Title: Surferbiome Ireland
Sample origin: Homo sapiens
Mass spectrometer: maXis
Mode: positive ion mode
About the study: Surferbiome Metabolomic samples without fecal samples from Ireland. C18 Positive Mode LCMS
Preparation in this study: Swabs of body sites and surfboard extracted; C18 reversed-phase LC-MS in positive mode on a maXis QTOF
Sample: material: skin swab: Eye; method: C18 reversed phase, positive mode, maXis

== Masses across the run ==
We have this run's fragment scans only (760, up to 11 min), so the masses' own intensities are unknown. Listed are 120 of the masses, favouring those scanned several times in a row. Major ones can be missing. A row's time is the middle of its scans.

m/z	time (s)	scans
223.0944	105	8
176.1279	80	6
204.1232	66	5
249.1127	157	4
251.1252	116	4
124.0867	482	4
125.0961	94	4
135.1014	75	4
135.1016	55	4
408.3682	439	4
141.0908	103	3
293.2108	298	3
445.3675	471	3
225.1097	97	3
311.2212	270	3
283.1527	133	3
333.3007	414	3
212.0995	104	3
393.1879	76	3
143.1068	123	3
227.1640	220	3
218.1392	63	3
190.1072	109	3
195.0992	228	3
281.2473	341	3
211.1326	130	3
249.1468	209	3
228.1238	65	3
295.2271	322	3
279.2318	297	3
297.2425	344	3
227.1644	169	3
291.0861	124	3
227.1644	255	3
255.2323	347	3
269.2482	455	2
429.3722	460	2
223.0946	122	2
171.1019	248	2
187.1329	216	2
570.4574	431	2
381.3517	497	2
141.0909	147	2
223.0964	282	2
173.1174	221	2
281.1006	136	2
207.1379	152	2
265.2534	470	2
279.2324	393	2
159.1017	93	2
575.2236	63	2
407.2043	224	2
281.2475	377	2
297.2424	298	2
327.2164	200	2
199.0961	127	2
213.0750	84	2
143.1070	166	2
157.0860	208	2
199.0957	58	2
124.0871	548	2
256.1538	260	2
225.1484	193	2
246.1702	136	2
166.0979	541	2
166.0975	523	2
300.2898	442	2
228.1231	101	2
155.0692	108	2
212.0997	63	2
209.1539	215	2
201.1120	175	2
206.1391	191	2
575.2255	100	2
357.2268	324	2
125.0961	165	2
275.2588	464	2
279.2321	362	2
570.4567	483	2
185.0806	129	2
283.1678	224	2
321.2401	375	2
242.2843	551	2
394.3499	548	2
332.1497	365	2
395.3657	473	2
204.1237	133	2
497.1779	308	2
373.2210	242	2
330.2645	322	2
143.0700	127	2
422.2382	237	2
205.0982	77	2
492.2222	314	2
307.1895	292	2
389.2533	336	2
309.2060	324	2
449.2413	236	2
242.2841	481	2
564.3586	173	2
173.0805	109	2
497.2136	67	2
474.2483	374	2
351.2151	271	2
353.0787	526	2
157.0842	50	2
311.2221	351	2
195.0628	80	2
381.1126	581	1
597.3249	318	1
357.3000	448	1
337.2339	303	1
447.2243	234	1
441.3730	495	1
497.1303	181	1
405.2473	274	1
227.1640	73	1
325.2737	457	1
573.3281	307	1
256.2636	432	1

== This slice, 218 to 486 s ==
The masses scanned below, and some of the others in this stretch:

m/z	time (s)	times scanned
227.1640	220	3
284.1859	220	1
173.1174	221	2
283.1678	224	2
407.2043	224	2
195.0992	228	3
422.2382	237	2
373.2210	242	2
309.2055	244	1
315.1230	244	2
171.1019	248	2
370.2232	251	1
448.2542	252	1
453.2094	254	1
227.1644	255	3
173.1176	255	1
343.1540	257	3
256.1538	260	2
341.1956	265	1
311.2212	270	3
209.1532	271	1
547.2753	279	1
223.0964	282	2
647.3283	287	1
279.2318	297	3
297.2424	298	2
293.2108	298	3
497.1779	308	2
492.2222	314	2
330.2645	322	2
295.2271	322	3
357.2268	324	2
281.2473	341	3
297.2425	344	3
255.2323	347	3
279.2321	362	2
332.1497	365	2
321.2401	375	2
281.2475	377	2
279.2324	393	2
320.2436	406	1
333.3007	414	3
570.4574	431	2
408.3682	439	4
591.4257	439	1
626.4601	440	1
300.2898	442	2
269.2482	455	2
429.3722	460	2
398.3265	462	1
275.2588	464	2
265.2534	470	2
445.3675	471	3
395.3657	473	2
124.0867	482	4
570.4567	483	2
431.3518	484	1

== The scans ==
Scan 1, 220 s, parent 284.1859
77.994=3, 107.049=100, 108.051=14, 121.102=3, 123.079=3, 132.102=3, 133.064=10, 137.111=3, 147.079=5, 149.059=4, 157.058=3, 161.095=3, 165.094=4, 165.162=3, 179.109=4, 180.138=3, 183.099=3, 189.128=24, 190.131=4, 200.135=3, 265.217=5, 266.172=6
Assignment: Composition C15H26NO4+; not identified further. Estimated probability 0.99.
Assigned peaks:
107.049 C7H7O+
149.059 C9H9O2+
189.128 C13H17O+

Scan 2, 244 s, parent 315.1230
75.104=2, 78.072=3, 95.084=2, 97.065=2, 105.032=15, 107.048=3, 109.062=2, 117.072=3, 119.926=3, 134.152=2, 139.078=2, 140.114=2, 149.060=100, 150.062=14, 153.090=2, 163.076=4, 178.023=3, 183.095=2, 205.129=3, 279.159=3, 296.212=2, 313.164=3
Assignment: Likely formula C18H18O5 ([M+H]+, ion C18H19O5+). A better scan would help confirm this. Estimated probability 0.82.
Possible structures for C18H18O5 [M+H]+ (probability):
Diethylene glycol dibenzoate, O=C(OCCOCCOC(=O)c1ccccc1)c1ccccc1 (0.25)
something else (0.75)
Assigned peaks:
149.060 C9H9O2+
163.076 C10H11O2+

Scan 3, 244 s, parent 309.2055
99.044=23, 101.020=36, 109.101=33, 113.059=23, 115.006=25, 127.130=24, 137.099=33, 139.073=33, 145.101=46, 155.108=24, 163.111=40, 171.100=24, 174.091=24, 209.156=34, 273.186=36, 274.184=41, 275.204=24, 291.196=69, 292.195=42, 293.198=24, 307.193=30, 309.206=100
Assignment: Tentative composition C18H29O4+.

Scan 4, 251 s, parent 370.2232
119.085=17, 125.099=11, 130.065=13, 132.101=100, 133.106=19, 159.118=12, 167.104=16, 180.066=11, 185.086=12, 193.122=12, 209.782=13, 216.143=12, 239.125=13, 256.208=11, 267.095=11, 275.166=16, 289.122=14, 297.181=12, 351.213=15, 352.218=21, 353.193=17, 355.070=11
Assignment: Tentative composition C19H32NO6+.

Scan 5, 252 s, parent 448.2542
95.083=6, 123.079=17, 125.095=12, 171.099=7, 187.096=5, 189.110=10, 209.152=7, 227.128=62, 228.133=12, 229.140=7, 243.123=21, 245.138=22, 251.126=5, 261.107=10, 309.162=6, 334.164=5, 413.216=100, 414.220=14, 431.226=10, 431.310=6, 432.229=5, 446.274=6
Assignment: Tentative composition C21H38NO9+. This ion alone may not settle the call. Estimated probability 0.79.
Assigned peaks:
125.095 C8H13O+
187.096 C9H15O4+
227.128 C12H19O4+
243.123 C12H19O5+
245.138 C12H21O5+
334.164 C18H24NO5+
413.216 C21H33O8+ (loss of H2O + NH3)
431.226 C21H35O9+ (loss of NH3)

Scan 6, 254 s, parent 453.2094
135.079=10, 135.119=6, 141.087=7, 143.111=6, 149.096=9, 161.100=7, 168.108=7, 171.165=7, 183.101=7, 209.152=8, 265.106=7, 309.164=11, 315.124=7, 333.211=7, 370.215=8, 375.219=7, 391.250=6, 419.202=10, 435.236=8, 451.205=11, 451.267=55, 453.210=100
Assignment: Tentative composition C21H34NaO9+. This ion alone may not settle the call.

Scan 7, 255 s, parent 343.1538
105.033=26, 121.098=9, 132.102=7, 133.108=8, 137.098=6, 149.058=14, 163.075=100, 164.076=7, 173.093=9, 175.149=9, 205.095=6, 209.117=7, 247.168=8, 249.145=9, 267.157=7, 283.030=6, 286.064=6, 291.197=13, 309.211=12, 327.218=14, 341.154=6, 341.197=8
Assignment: Likely Di(propylene glycol) dibenzoate, CC(COCC(C)OC(=O)c1ccccc1)OC(=O)c1ccccc1 or a close isomer (C20H22O5, [M+H]+). Estimated probability 0.74.
Possible structures for C20H22O5 [M+H]+ (probability):
Di(propylene glycol) dibenzoate, CC(COCC(C)OC(=O)c1ccccc1)OC(=O)c1ccccc1 (0.43)
3-(3-benzoyloxypropoxy)propyl benzoate, O=C(OCCCOCCCOC(=O)c1ccccc1)c1ccccc1 (0.06)
2-(2-benzoyloxypropoxy)propyl benzoate, CC(COC(=O)c1ccccc1)OCC(C)OC(=O)c1ccccc1 (0.05)
something else (0.46)
Assigned peaks:
105.033 C7H5O+
163.075 C10H11O2+
175.149 C13H19+
209.117 C12H17O3+

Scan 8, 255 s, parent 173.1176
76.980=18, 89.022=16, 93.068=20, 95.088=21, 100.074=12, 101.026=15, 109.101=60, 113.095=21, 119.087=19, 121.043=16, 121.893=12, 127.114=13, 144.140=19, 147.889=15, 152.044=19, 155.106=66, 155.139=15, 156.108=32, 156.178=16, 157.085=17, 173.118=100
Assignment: Likely formula C9H16O3 ([M+H]+, ion C9H17O3+).

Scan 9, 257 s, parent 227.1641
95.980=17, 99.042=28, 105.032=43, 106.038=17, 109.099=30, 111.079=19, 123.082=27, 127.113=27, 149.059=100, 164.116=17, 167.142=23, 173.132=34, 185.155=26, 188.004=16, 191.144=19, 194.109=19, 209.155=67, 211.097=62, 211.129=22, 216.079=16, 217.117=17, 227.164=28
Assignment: Tentative composition C13H23O3+. A better scan would help confirm this. Much of the strong signal is not assigned to this ion.

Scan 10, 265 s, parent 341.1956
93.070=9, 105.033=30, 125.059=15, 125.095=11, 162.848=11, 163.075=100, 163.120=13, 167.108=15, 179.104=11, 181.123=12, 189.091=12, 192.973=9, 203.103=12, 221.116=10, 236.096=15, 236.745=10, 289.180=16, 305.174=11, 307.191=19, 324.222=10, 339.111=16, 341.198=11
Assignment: Precursor loses 2 H2O to 305.174. Fragments with one fitting formula: 167.108 C10H15O2+, 93.070 C7H9+. No formula scored well. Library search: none.

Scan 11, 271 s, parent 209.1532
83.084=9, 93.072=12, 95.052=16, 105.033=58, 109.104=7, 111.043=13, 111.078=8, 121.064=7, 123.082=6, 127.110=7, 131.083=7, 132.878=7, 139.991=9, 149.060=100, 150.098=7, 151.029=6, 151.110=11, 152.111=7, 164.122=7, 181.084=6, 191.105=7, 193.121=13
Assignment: Tentative composition C13H21O2+. A better scan would help confirm this. Much of the strong signal is not assigned to this ion.

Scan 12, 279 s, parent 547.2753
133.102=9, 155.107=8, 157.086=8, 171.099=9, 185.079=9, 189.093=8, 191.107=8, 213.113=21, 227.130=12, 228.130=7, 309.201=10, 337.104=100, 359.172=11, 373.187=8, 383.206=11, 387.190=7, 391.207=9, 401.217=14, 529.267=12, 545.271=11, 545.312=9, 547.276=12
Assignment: Precursor loses C6H10O4 to 401.217. Fragments with one fitting formula: 133.102 C10H13+. No formula scored well. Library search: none.

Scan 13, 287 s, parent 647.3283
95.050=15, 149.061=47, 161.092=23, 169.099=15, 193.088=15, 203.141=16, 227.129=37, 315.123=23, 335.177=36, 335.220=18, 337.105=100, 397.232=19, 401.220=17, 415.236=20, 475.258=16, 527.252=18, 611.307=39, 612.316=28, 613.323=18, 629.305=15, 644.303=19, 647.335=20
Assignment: Precursor loses 2 H2O to 611.307. Fragments with one fitting formula: 95.050 C6H7O+. No formula scored well. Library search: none.

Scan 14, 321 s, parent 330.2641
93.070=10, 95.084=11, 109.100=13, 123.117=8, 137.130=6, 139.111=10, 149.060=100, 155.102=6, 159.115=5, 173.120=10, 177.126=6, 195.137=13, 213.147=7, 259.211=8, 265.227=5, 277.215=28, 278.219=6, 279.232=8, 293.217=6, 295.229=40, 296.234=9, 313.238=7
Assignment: Likely formula C18H32O4 ([M+NH4]+, ion C18H36NO4+). Estimated probability 1.00.
Assigned peaks:
93.070 C7H9+
123.117 C9H15+
139.111 C9H15O+
149.060 C9H9O2+
277.215 C18H29O2+ (loss of 2 H2O + NH3)
295.229 C18H31O3+ (loss of H2O + NH3)
313.238 C18H33O4+ (loss of NH3)

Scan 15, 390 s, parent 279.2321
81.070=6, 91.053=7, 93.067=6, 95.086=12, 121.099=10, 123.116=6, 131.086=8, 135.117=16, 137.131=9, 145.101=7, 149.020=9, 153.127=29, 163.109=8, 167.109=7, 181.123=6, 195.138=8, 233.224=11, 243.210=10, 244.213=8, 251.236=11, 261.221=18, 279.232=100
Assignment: Composition C18H31O2+; not identified further. Estimated probability 1.00.
Assigned peaks:
81.070 C6H9+
95.086 C7H11+
131.086 C10H11+
135.117 C10H15+
145.101 C11H13+
153.127 C10H17O+
181.123 C11H17O2+ (loss of C7H14)
195.138 C12H19O2+ (loss of C6H12)
243.210 C18H27+ (loss of 2 H2O)
251.236 C17H31O+ (loss of CO)
261.221 C18H29O+ (loss of H2O)
279.232 precursor

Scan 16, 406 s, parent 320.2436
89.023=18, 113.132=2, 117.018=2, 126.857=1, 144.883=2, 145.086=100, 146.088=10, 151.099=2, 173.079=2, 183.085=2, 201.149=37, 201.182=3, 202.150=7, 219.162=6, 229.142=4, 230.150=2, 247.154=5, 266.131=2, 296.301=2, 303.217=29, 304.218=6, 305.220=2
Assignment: Likely formula C16H30O5 ([M+NH4]+, ion C16H34NO5+). Estimated probability 0.97.
Assigned peaks:
89.023 C3H5O3+
145.086 C7H13O3+
201.149 C11H21O3+
247.154 C12H23O5+ (loss of C4H11N)
303.217 C16H31O5+ (loss of NH3)

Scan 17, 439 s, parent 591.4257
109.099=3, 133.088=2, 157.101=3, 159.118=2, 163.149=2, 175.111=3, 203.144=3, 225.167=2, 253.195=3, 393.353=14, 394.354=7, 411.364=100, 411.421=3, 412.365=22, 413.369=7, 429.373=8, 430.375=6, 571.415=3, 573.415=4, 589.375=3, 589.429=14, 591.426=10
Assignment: Likely formula C35H58O7 ([M+H]+, ion C35H59O7+). Estimated probability 0.91.
Possible structures for C35H58O7 [M+H]+ (probability):
CCC(CCC(C)C1CCC2C3C(=O)C=C4CC(OC5OC(CO)C(O)C(O)C5O)CCC4(C)C3CCC12C)C(C)C (0.47)
something else (0.53)
Assigned peaks:
393.353 C29H45+
411.364 C29H47O+
429.373 C29H49O2+
591.426 precursor

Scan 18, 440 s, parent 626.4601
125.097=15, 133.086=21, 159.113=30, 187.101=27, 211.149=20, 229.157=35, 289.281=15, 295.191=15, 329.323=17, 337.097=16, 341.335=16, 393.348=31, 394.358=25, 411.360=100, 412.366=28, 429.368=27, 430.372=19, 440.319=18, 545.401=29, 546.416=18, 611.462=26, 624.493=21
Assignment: Fragments with one fitting formula: 125.097 C8H13O+. No formula scored well. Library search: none.

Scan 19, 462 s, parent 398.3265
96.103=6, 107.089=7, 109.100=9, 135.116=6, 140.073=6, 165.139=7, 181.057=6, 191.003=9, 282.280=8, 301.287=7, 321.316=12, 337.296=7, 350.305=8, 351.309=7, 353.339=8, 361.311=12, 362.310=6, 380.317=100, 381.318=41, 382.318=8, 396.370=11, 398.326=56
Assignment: Composition C23H44NO4+; not identified further. Estimated probability 0.91.
Assigned peaks:
282.280 C18H36NO+
321.316 C22H41O+ (loss of CH3NO3)
350.305 C22H40NO2+ (loss of CH4O2)
380.317 C23H42NO3+ (loss of H2O)
398.326 precursor

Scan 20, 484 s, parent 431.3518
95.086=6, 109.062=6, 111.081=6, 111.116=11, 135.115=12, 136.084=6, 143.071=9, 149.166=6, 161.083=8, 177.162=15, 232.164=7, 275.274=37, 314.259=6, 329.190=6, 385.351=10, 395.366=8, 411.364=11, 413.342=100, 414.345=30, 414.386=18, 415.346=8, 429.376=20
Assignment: Composition C28H47O3+; not identified further. Estimated probability 0.95.
Assigned peaks:
95.086 C7H11+
111.081 C7H11O+
111.116 C8H15+
143.071 C7H11O3+
275.274 C20H35+
413.342 C28H45O2+ (loss of H2O)

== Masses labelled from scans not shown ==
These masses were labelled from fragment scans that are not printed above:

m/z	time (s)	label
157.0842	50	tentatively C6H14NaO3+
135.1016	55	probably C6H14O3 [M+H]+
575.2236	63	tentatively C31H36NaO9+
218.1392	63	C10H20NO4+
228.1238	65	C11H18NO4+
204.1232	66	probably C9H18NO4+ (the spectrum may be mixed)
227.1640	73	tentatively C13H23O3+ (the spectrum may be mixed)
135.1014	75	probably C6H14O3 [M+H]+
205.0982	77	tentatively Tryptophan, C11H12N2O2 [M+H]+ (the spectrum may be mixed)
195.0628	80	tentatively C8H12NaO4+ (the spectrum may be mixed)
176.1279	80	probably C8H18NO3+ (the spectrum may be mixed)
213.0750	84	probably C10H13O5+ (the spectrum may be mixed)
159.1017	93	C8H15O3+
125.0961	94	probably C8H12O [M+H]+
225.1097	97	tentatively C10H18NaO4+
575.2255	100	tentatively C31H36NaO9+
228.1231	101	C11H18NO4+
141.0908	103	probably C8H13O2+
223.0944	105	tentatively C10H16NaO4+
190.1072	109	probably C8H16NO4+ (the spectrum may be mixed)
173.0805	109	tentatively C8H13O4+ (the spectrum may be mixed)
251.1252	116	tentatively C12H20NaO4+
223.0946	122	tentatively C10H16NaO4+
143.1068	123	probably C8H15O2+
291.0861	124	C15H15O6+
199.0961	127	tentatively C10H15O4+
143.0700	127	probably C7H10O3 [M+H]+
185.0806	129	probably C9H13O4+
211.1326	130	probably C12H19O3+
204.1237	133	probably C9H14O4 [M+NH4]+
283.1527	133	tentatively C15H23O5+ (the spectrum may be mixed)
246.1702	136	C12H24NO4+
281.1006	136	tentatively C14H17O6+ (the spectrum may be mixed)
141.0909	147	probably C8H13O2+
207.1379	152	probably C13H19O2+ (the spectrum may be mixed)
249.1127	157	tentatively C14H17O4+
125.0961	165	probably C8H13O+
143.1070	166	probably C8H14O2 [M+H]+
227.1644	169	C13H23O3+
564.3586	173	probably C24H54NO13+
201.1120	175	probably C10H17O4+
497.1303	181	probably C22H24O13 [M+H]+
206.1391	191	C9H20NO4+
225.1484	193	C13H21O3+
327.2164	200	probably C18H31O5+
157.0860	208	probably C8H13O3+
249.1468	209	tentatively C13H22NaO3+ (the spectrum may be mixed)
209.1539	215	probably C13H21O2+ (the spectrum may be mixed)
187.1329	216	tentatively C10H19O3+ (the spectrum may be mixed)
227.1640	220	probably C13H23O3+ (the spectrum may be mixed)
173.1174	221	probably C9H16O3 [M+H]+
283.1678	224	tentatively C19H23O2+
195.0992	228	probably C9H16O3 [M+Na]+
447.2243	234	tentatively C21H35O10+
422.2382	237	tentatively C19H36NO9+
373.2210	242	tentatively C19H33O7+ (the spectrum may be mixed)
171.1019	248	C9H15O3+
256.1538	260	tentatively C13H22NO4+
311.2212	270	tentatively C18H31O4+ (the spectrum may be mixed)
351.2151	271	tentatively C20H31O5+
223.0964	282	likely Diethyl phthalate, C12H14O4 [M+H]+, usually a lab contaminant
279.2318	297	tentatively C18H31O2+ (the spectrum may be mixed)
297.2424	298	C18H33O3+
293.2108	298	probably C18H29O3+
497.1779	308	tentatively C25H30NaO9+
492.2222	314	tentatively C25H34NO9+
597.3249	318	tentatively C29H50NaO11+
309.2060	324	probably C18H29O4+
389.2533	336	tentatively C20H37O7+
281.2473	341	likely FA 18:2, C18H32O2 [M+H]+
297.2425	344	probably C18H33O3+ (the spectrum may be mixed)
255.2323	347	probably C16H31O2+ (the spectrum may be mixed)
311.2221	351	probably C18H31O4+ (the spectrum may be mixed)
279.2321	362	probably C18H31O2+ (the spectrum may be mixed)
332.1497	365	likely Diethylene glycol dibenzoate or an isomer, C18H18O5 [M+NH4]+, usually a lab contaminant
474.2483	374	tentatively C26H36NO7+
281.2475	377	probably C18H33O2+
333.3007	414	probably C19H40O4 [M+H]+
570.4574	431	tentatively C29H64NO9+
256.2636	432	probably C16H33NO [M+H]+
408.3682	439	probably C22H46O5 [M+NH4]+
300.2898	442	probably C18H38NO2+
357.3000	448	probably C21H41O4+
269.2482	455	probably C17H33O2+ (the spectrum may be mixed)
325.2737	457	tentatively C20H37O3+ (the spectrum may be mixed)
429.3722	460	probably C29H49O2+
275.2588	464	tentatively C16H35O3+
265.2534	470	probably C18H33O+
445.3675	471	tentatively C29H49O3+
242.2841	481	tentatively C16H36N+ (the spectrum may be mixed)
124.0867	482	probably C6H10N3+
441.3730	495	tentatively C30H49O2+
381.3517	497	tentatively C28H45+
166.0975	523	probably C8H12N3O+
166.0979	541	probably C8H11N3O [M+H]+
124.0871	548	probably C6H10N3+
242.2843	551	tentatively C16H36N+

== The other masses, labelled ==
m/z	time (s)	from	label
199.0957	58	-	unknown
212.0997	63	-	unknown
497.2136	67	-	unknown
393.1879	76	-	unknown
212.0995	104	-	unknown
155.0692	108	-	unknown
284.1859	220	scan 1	C15H26NO4+
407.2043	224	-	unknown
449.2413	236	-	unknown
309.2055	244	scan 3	tentatively C18H29O4+
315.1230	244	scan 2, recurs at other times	probably C18H18O5 [M+H]+ (perhaps background, or a peak's tail)
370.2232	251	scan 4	tentatively C19H32NO6+
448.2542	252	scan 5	tentatively C21H38NO9+
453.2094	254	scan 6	tentatively C21H34NaO9+
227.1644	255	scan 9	tentatively C13H23O3+ (the spectrum may be mixed)
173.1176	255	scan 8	probably C9H16O3 [M+H]+
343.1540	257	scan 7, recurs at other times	likely Di(propylene glycol) dibenzoate or an isomer, C20H22O5 [M+H]+, usually a lab contaminant (perhaps background, or a peak's tail)
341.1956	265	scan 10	unknown
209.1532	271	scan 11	tentatively C13H21O2+ (the spectrum may be mixed)
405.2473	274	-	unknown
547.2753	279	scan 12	unknown
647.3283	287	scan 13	unknown
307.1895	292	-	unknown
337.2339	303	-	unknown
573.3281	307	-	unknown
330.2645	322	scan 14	probably C18H32O4 [M+NH4]+
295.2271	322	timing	probably [M+H-H2O]+ of the molecule that gives 330.2645 (C18H32O4)
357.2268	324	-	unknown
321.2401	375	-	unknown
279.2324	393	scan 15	C18H31O2+
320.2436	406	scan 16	probably C16H30O5 [M+NH4]+
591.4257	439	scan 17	probably C35H58O7 [M+H]+
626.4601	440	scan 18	unknown
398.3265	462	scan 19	C23H44NO4+
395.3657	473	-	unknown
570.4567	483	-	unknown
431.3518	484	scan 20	C28H47O3+
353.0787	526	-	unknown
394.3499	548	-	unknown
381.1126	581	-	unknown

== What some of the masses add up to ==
- At 322 s, 2 masses probably come from one molecule, C18H32O4: 330.2645 [M+NH4]+ and 295.2271 [M+H-H2O]+.